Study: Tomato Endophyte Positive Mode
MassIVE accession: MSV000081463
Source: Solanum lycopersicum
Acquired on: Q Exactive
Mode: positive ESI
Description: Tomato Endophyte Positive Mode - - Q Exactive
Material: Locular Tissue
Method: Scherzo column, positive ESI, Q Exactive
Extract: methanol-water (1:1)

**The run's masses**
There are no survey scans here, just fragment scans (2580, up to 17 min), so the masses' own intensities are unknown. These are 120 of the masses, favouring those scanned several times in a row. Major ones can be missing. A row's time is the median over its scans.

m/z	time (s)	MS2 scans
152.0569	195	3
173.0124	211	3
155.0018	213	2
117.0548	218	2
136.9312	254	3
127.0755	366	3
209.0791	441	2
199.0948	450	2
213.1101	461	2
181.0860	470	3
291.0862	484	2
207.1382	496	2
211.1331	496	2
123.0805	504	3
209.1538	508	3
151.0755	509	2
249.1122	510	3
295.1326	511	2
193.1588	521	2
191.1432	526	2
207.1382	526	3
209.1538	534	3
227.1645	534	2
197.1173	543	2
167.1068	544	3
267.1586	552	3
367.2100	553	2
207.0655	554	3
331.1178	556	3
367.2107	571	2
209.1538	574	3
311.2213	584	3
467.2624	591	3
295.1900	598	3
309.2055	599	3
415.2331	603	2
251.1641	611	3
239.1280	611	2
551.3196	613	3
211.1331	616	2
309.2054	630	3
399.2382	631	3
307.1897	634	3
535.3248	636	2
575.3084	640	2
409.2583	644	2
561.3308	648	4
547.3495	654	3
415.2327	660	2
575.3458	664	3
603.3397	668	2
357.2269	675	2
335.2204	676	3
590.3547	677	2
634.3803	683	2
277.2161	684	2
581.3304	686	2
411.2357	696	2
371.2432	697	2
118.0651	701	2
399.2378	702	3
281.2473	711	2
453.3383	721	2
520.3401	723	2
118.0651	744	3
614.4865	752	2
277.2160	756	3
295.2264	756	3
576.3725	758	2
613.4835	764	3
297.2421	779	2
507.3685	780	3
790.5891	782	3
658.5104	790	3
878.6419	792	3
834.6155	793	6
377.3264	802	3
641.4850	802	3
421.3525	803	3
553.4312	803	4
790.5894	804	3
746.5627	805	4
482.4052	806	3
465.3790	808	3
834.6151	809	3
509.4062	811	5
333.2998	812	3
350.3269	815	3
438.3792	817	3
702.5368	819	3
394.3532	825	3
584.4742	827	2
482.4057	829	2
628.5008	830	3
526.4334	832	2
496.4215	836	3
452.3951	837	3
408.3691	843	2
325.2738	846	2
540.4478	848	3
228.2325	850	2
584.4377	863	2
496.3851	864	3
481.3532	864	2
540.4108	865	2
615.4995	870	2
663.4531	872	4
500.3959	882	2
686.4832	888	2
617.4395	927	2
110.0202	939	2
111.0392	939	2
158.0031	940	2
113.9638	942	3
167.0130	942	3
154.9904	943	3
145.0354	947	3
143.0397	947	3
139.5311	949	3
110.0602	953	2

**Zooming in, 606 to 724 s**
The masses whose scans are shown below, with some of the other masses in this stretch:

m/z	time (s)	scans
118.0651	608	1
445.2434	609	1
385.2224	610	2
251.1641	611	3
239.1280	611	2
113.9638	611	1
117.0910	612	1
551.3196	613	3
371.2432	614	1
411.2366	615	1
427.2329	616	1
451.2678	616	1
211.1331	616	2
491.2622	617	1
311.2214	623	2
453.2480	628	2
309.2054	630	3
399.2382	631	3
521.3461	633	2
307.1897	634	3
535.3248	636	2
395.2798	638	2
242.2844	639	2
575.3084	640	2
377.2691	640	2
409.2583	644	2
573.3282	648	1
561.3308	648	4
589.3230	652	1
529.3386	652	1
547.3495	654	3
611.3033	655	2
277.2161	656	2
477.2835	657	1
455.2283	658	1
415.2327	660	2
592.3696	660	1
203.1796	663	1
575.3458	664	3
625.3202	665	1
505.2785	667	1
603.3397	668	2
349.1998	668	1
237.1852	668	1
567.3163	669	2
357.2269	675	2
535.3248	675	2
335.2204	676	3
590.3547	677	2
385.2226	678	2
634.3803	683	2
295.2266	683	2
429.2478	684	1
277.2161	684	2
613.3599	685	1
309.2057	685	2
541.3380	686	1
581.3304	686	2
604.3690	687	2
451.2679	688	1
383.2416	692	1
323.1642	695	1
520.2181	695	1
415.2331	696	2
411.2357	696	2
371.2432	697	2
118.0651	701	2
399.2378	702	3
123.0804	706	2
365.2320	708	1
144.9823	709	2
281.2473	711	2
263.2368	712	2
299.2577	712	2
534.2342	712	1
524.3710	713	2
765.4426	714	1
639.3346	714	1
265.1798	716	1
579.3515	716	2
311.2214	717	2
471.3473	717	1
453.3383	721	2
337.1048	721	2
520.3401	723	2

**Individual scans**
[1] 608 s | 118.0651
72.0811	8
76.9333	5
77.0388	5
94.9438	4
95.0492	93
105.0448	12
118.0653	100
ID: Ion formula probably C8H8N+.

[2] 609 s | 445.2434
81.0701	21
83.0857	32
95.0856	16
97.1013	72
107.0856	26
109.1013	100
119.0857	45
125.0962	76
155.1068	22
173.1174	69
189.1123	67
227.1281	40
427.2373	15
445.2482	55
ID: Candidate ion formulas, none certain: C22H37O9+ 0.88. Assuming C22H37O9+: assigned ions: 227.1281 C12H19O4+, 189.1123 C9H17O4+, 173.1174 C9H17O3+, 155.1068 C9H15O2+, 125.0962 C8H13O+, 119.0857 C9H11+, 109.1013 C8H13+, 107.0856 C8H11+, 97.1013 C7H13+, 95.0856 C7H11+, 83.0857 C6H11+, 81.0701 C6H9+. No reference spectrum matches.

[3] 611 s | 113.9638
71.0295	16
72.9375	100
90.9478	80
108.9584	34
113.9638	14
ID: Probably not a sample metabolite as such: iron adduct ion, FeC2H4NO+. Estimated probability 0.97.

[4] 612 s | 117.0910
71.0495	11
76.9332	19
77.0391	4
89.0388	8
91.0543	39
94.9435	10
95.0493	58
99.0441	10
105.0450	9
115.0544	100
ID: Likely formula C6H12O2 ([M+H]+, ion C6H13O2+).

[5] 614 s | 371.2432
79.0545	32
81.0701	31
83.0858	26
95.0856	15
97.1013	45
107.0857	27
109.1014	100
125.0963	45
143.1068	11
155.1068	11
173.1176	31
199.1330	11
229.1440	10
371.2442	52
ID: Candidate ion formulas, none certain: C20H35O6+ 0.87. If right, neutral C20H34O6, [M+H]+. Assuming C20H35O6+: fragments: 229.1440 C12H21O4+, 199.1330 C11H19O3+, 173.1176 C9H17O3+, 155.1068 C9H15O2+, 143.1068 C8H15O2+, 125.0963 C8H13O+, 109.1014 C8H13+, 107.0857 C8H11+, 97.1013 C7H13+, 95.0856 C7H11+, 83.0858 C6H11+, 81.0701 C6H9+, 79.0545 C6H7+. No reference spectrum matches. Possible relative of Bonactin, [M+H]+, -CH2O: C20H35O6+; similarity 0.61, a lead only.

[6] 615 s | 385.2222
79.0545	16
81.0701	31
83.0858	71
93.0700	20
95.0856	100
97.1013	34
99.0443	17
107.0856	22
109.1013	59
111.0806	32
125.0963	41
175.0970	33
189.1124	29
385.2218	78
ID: Ion formula probably C20H33O7+. This ion alone may not settle the call. Estimated probability 0.73.
Peaks:
79.0545 C6H7+
81.0701 C6H9+
83.0858 C6H11+
93.0700 C7H9+
95.0856 C7H11+
97.1013 C7H13+
99.0443 C5H7O2+
107.0856 C8H11+
109.1013 C8H13+
111.0806 C7H11O+
125.0963 C8H13O+
175.0970 C8H15O4+
189.1124 C9H17O4+
385.2218 C20H33O7+ precursor

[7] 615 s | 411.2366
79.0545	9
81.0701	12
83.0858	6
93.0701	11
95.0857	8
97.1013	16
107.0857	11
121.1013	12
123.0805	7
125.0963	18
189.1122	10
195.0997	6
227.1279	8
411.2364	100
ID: Ion formula probably C22H35O7+. This ion alone may not settle the call. Estimated probability 0.81.
Peaks:
79.0545 C6H7+
81.0701 C6H9+
83.0858 C6H11+
93.0701 C7H9+
95.0857 C7H11+
97.1013 C7H13+
107.0857 C8H11+
121.1013 C9H13+
123.0805 C8H11O+
125.0963 C8H13O+
189.1122 C9H17O4+
227.1279 C12H19O4+
411.2364 C22H35O7+ precursor

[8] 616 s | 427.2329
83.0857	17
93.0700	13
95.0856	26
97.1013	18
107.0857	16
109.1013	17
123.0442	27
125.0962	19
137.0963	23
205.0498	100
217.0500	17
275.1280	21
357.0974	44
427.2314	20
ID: Low-mass fragments fit 137.0963 C9H13O+, 125.0962 C8H13O+, 123.0442 C7H7O2+, 109.1013 C8H13+, 107.0857 C8H11+, 97.1013 C7H13+, 95.0856 C7H11+, 93.0700 C7H9+, 83.0857 C6H11+. Formula: undetermined. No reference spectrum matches.

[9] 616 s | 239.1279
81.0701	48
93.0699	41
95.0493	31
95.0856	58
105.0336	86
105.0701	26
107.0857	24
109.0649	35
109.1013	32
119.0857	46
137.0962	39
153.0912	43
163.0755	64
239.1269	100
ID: Ion formula C13H19O4+; adduct and structure open. A better scan would help confirm this. Estimated probability 0.97.
Peaks:
81.0701 C6H9+
93.0699 C7H9+
95.0493 C6H7O+
95.0856 C7H11+
105.0336 C7H5O+
105.0701 C8H9+
107.0857 C8H11+
109.0649 C7H9O+
109.1013 C8H13+
119.0857 C9H11+
137.0962 C9H13O+
153.0912 C9H13O2+
163.0755 C10H11O2+
239.1269 C13H19O4+ precursor

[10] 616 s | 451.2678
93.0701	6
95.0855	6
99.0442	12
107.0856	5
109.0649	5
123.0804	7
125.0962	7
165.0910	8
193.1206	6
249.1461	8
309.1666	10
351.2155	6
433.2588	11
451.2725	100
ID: Precursor loses H2O to 433.2588. Low-mass fragments fit 125.0962 C8H13O+, 123.0804 C8H11O+, 109.0649 C7H9O+, 107.0856 C8H11+, 99.0442 C5H7O2+, 95.0855 C7H11+, 93.0701 C7H9+. Formula: undetermined. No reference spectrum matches.

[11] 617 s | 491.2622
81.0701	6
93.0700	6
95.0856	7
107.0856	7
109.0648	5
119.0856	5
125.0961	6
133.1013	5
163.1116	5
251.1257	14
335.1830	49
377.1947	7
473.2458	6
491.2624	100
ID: Ion formula probably C25H40NaO8+. Estimated probability 0.63.
Peaks:
81.0701 C6H9+
93.0700 C7H9+
95.0856 C7H11+
107.0856 C8H11+
109.0648 C7H9O+
119.0856 C9H11+
125.0961 C8H13O+
133.1013 C10H13+
163.1116 C11H15O+
251.1257 C12H20NaO4+
335.1830 C17H28NaO5+
491.2624 C25H40NaO8+ precursor

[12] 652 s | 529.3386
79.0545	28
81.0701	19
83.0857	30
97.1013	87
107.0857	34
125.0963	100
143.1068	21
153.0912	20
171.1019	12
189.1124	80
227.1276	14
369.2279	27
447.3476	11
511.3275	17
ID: Ion formula probably C28H49O9+. This ion alone may not settle the call. Estimated probability 0.60.
Peaks:
79.0545 C6H7+
81.0701 C6H9+
83.0857 C6H11+
97.1013 C7H13+
107.0857 C8H11+
125.0963 C8H13O+
143.1068 C8H15O2+
153.0912 C9H13O2+
171.1019 C9H15O3+
189.1124 C9H17O4+
227.1276 C12H19O4+
369.2279 C20H33O6+
511.3275 C28H47O8+

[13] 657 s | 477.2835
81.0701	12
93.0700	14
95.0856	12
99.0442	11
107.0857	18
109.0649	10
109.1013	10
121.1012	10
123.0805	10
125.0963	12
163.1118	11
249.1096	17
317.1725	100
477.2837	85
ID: Low-mass fragments fit 125.0963 C8H13O+, 123.0805 C8H11O+, 121.1012 C9H13+, 109.1013 C8H13+, 109.0649 C7H9O+, 107.0857 C8H11+, 99.0442 C5H7O2+, 95.0856 C7H11+, 93.0700 C7H9+, 81.0701 C6H9+. Candidate ion formulas, none certain: C25H42NaO7+ 0.10. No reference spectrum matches.

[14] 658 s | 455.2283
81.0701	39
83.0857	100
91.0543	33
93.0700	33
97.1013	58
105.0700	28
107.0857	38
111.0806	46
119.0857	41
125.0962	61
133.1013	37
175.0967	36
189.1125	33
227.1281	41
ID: Candidate ion formulas, none certain: C23H35O9+ 0.72. If right, neutral C23H34O9, [M+H]+. Assuming C23H35O9+: fragment formulas: 227.1281 C12H19O4+, 189.1125 C9H17O4+, 175.0967 C8H15O4+, 133.1013 C10H13+, 125.0962 C8H13O+, 119.0857 C9H11+, 111.0806 C7H11O+, 107.0857 C8H11+, 105.0700 C8H9+, 97.1013 C7H13+, 93.0700 C7H9+, 91.0543 C7H7+, 83.0857 C6H11+, 81.0701 C6H9+. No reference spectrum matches.

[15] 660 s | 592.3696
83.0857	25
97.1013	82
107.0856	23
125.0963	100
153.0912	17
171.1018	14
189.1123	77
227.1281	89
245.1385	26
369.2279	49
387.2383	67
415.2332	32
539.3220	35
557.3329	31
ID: Likely formula C29H50O11 ([M+NH4]+, ion C29H54NO11+). Estimated probability 0.99.
Peaks:
83.0857 C6H11+
97.1013 C7H13+
107.0856 C8H11+
125.0963 C8H13O+
153.0912 C9H13O2+
171.1018 C9H15O3+
189.1123 C9H17O4+
227.1281 C12H19O4+
245.1385 C12H21O5+
369.2279 C20H33O6+
387.2383 C20H35O7+
415.2332 C21H35O8+
539.3220 C29H47O9+
557.3329 C29H49O10+

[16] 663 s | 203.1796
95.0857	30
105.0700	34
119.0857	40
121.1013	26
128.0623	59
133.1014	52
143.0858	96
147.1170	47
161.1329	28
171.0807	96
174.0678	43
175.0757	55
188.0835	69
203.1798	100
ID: Ion formula C15H23+; adduct and structure open.

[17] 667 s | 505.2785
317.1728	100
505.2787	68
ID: Likely formula C26H42O8 ([M+Na]+, ion C26H42NaO8+). Estimated probability 0.95.
Peaks:
317.1728 C17H26NaO4+
505.2787 C26H42NaO8+ precursor

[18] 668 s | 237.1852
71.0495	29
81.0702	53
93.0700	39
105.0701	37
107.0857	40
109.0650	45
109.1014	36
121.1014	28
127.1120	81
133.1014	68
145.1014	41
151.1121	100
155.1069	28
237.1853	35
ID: Ion formula C15H25O2+; adduct and structure open. Estimated probability 1.00.
Peaks:
71.0495 C4H7O+
81.0702 C6H9+
93.0700 C7H9+
105.0701 C8H9+
107.0857 C8H11+
109.0650 C7H9O+
109.1014 C8H13+
121.1014 C9H13+
127.1120 C8H15O+
133.1014 C10H13+
151.1121 C10H15O+
155.1069 C9H15O2+
237.1853 C15H25O2+ precursor

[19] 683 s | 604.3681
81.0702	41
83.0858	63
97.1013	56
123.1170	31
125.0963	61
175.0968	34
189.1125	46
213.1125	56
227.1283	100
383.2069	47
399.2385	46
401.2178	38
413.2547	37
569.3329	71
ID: Likely formula C30H50O11 ([M+NH4]+, ion C30H54NO11+). Estimated probability 0.97. Class: Glycerolipids.
Peaks:
81.0702 C6H9+
83.0858 C6H11+
97.1013 C7H13+
123.1170 C9H15+
125.0963 C8H13O+
175.0968 C8H15O4+
189.1125 C9H17O4+
213.1125 C11H17O4+
227.1283 C12H19O4+
383.2069 C20H31O7+
399.2385 C21H35O7+
401.2178 C20H33O8+
413.2547 C22H37O7+
569.3329 C30H49O10+

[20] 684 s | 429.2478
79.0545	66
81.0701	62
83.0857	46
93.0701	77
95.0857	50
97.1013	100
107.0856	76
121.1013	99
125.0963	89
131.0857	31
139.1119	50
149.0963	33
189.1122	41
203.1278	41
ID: Candidate ion formulas, none certain: C22H37O8+ 0.74. Assuming C22H37O8+: peaks explained: 203.1278 C10H19O4+, 189.1122 C9H17O4+, 149.0963 C10H13O+, 139.1119 C9H15O+, 131.0857 C10H11+, 125.0963 C8H13O+, 121.1013 C9H13+, 107.0856 C8H11+, 97.1013 C7H13+, 95.0857 C7H11+, 93.0701 C7H9+, 83.0857 C6H11+, 81.0701 C6H9+, 79.0545 C6H7+. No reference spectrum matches. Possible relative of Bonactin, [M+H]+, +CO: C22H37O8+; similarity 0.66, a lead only.

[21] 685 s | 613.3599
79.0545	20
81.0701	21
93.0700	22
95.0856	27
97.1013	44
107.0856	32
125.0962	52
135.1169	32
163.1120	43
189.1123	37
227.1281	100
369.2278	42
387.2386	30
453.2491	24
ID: Likely formula C32H52O11 ([M+H]+, ion C32H53O11+). Estimated probability 0.92.
Peaks:
79.0545 C6H7+
81.0701 C6H9+
93.0700 C7H9+
95.0856 C7H11+
97.1013 C7H13+
107.0856 C8H11+
125.0962 C8H13O+
135.1169 C10H15+
163.1120 C11H15O+
189.1123 C9H17O4+
227.1281 C12H19O4+
369.2278 C20H33O6+
387.2386 C20H35O7+
453.2491 C24H37O8+

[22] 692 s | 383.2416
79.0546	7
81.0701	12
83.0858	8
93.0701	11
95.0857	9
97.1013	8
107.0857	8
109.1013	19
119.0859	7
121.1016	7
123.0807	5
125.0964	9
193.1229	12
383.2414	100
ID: Ion formula probably C21H35O6+. This ion alone may not settle the call. Estimated probability 0.87.
Peaks:
79.0546 C6H7+
81.0701 C6H9+
83.0858 C6H11+
93.0701 C7H9+
95.0857 C7H11+
97.1013 C7H13+
107.0857 C8H11+
109.1013 C8H13+
119.0859 C9H11+
121.1016 C9H13+
123.0807 C8H11O+
125.0964 C8H13O+
193.1229 C12H17O2+
383.2414 C21H35O6+ precursor

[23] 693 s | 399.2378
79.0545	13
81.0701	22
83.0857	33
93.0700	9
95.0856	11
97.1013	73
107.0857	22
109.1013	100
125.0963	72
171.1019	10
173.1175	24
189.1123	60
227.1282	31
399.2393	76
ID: Ion formula C21H35O7+; adduct and structure open. Possibly formed in the source. Estimated probability 0.94.
Peaks:
79.0545 C6H7+
81.0701 C6H9+
83.0857 C6H11+
93.0700 C7H9+
95.0856 C7H11+
97.1013 C7H13+
107.0857 C8H11+
109.1013 C8H13+
125.0963 C8H13O+
171.1019 C9H15O3+
173.1175 C9H17O3+
189.1123 C9H17O4+
227.1282 C12H19O4+
399.2393 C21H35O7+ precursor

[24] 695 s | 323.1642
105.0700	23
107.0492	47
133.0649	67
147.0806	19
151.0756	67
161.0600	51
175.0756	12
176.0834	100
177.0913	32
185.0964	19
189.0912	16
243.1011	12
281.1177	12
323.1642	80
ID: Level 4: C21H23O3+.
Peaks:
105.0700 C8H9+
107.0492 C7H7O+
133.0649 C9H9O+
147.0806 C10H11O+
151.0756 C9H11O2+
161.0600 C10H9O2+
175.0756 C11H11O2+
176.0834 C11H12O2+•
177.0913 C11H13O2+
185.0964 C13H13O+
189.0912 C12H13O2+
243.1011 C15H15O3+
281.1177 C18H17O3+
323.1642 C21H23O3+ precursor

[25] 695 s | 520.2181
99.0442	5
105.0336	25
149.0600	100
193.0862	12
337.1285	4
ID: Likely formula C26H30O10 ([M+NH4]+, ion C26H34NO10+). Estimated probability 0.97. Class: Benzene and substituted derivatives.
Ranked candidates for C26H30O10 [M+NH4]+:
O=C(CCC(=O)OCCOCCOC(=O)c1ccccc1)OCCOCCOC(=O)c1ccccc1 (in silico) (23%)
none of these (77%)
Peaks:
99.0442 C5H7O2+
105.0336 C7H5O+
149.0600 C9H9O2+
193.0862 C11H13O3+
337.1285 C17H21O7+

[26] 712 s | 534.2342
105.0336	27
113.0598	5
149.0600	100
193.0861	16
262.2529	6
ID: Likely formula C27H32O10 ([M+NH4]+, ion C27H36NO10+). Estimated probability 0.94.
Ranked candidates for C27H32O10 [M+NH4]+:
O=C(CCCC(=O)OCCOCCOC(=O)c1ccccc1)OCCOCCOC(=O)c1ccccc1 (in silico) (17%)
CC(CC(=O)OCCOCCOC(=O)c1ccccc1)C(=O)OCCOCCOC(=O)c1ccccc1 (in silico) (3%)
none of these (80%)
Peaks:
105.0336 C7H5O+
113.0598 C6H9O2+
149.0600 C9H9O2+
193.0861 C11H13O3+

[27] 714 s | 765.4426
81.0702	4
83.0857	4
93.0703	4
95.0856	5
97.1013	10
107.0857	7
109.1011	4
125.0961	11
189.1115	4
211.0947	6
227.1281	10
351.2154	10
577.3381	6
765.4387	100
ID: Likely formula C39H66O13 ([M+Na]+, ion C39H66NaO13+). A better scan would help confirm this. Estimated probability 0.73.
Peaks:
81.0702 C6H9+
83.0857 C6H11+
93.0703 C7H9+
95.0856 C7H11+
97.1013 C7H13+
107.0857 C8H11+
109.1011 C8H13+
125.0961 C8H13O+
189.1115 C9H17O4+
211.0947 C9H16NaO4+
227.1281 C12H19O4+
351.2154 C18H32NaO5+
765.4387 C39H66NaO13+ precursor

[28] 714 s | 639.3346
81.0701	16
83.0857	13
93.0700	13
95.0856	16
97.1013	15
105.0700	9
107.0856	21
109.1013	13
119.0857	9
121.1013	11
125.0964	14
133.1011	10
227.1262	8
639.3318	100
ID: Low-mass fragments fit 133.1011 C10H13+, 125.0964 C8H13O+, 121.1013 C9H13+, 119.0857 C9H11+, 109.1013 C8H13+, 107.0856 C8H11+, 105.0700 C8H9+, 97.1013 C7H13+, 95.0856 C7H11+, 93.0700 C7H9+, 83.0857 C6H11+, 81.0701 C6H9+. Candidate ion formulas, none certain: C31H52NaO12+ 0.11. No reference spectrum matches.

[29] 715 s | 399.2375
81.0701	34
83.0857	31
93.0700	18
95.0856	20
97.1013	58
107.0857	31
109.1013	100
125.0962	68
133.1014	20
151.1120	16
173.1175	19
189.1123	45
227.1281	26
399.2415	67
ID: Candidate ion formulas, none certain: C21H35O7+ 0.85. Assuming C21H35O7+: fragment formulas: 227.1281 C12H19O4+, 189.1123 C9H17O4+, 173.1175 C9H17O3+, 151.1120 C10H15O+, 133.1014 C10H13+, 125.0962 C8H13O+, 109.1013 C8H13+, 107.0857 C8H11+, 97.1013 C7H13+, 95.0856 C7H11+, 93.0700 C7H9+, 83.0857 C6H11+, 81.0701 C6H9+. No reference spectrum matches. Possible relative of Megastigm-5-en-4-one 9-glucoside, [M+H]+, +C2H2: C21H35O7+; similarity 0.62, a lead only.

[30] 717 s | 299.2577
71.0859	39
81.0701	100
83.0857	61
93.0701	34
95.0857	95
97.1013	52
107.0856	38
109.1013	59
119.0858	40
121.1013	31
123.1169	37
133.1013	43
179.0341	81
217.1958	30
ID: Likely formula C18H34O3 ([M+H]+, ion C18H35O3+). Estimated probability 0.81.
Peaks:
71.0859 C5H11+
81.0701 C6H9+
83.0857 C6H11+
93.0701 C7H9+
95.0857 C7H11+
97.1013 C7H13+
107.0856 C8H11+
109.1013 C8H13+
119.0858 C9H11+
121.1013 C9H13+
123.1169 C9H15+
133.1013 C10H13+
217.1958 C16H25+

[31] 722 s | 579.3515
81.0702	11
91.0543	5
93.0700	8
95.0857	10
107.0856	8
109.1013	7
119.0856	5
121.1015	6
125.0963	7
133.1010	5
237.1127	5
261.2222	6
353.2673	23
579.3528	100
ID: Low-mass fragments fit 133.1010 C10H13+, 125.0963 C8H13O+, 121.1015 C9H13+, 119.0856 C9H11+, 109.1013 C8H13+, 107.0856 C8H11+, 95.0857 C7H11+, 93.0700 C7H9+, 91.0543 C7H7+, 81.0702 C6H9+. Possible markers: 91.0543 (benzyl or tropylium). Candidate ion formulas, none certain: C30H52NaO9+ 0.20. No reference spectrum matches.

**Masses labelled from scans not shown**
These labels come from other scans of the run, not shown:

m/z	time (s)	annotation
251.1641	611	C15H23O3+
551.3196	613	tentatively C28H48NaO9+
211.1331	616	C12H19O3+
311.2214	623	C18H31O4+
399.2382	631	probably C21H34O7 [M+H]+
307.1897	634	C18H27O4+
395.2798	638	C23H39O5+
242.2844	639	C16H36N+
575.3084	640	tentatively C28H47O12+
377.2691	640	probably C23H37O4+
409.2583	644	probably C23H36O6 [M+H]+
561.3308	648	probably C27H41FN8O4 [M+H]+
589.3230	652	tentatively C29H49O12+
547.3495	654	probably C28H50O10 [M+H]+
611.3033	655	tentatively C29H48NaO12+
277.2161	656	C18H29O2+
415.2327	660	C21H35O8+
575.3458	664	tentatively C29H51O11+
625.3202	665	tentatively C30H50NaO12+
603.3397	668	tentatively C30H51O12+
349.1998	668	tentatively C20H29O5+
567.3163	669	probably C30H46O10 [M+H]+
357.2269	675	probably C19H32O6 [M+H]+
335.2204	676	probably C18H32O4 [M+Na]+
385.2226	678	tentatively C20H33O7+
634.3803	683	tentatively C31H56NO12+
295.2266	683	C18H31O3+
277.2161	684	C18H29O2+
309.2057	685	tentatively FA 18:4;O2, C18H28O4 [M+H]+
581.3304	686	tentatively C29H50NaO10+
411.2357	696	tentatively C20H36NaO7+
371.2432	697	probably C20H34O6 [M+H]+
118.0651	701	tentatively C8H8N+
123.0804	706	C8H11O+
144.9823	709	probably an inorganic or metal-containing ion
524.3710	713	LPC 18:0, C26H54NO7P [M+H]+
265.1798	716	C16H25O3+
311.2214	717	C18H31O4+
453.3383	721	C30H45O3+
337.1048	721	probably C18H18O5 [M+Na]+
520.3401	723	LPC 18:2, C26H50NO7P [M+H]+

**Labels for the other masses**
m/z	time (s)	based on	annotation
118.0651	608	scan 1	tentatively C8H8N+
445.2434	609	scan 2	not assigned
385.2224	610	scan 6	tentatively C20H33O7+
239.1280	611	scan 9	probably C13H19O4+
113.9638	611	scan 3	probably an iron adduct ion
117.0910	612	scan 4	probably C6H12O2 [M+H]+
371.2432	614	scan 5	not assigned
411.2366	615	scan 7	tentatively C22H35O7+
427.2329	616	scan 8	not assigned
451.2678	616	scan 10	not assigned
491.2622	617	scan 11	tentatively C25H40NaO8+
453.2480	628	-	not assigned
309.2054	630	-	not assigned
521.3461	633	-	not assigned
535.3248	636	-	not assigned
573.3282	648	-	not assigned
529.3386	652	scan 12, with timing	probably [M+H-H2O]+ of the molecule that gives 547.3495 (C28H50O10)
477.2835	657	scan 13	not assigned
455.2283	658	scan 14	not assigned
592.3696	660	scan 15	probably C29H50O11 [M+NH4]+
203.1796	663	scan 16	probably C15H23+
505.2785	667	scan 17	probably C26H42O8 [M+Na]+
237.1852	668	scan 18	C15H25O2+
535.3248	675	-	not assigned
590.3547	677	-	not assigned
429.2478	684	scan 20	not assigned
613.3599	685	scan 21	probably C32H52O11 [M+H]+
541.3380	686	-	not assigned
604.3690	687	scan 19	probably C30H50O11 [M+NH4]+
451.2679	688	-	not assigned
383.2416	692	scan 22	tentatively C21H35O6+
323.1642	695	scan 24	C21H23O3+
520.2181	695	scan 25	probably C26H30O10 [M+NH4]+
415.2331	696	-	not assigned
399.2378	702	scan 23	C21H35O7+
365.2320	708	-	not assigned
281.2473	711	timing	probably [M+H-H2O]+ of the molecule that gives 299.2577 (C18H34O3)
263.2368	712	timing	probably [M+H-2H2O]+ of the molecule that gives 299.2577 (C18H34O3)
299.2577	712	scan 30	probably C18H34O3 [M+H]+
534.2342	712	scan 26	probably C27H32O10 [M+NH4]+
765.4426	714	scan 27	probably C39H66O13 [M+Na]+
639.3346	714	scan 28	not assigned
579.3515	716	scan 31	not assigned
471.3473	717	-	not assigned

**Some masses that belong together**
- At 654 s, 2 masses probably come from one molecule, C28H50O10: 547.3495 [M+H]+ and 529.3386 [M+H-H2O]+.
- At 712 s, 3 masses probably come from one molecule, C18H34O3: 299.2577 [M+H]+, 281.2473 [M+H-H2O]+ and 263.2368 [M+H-2H2O]+.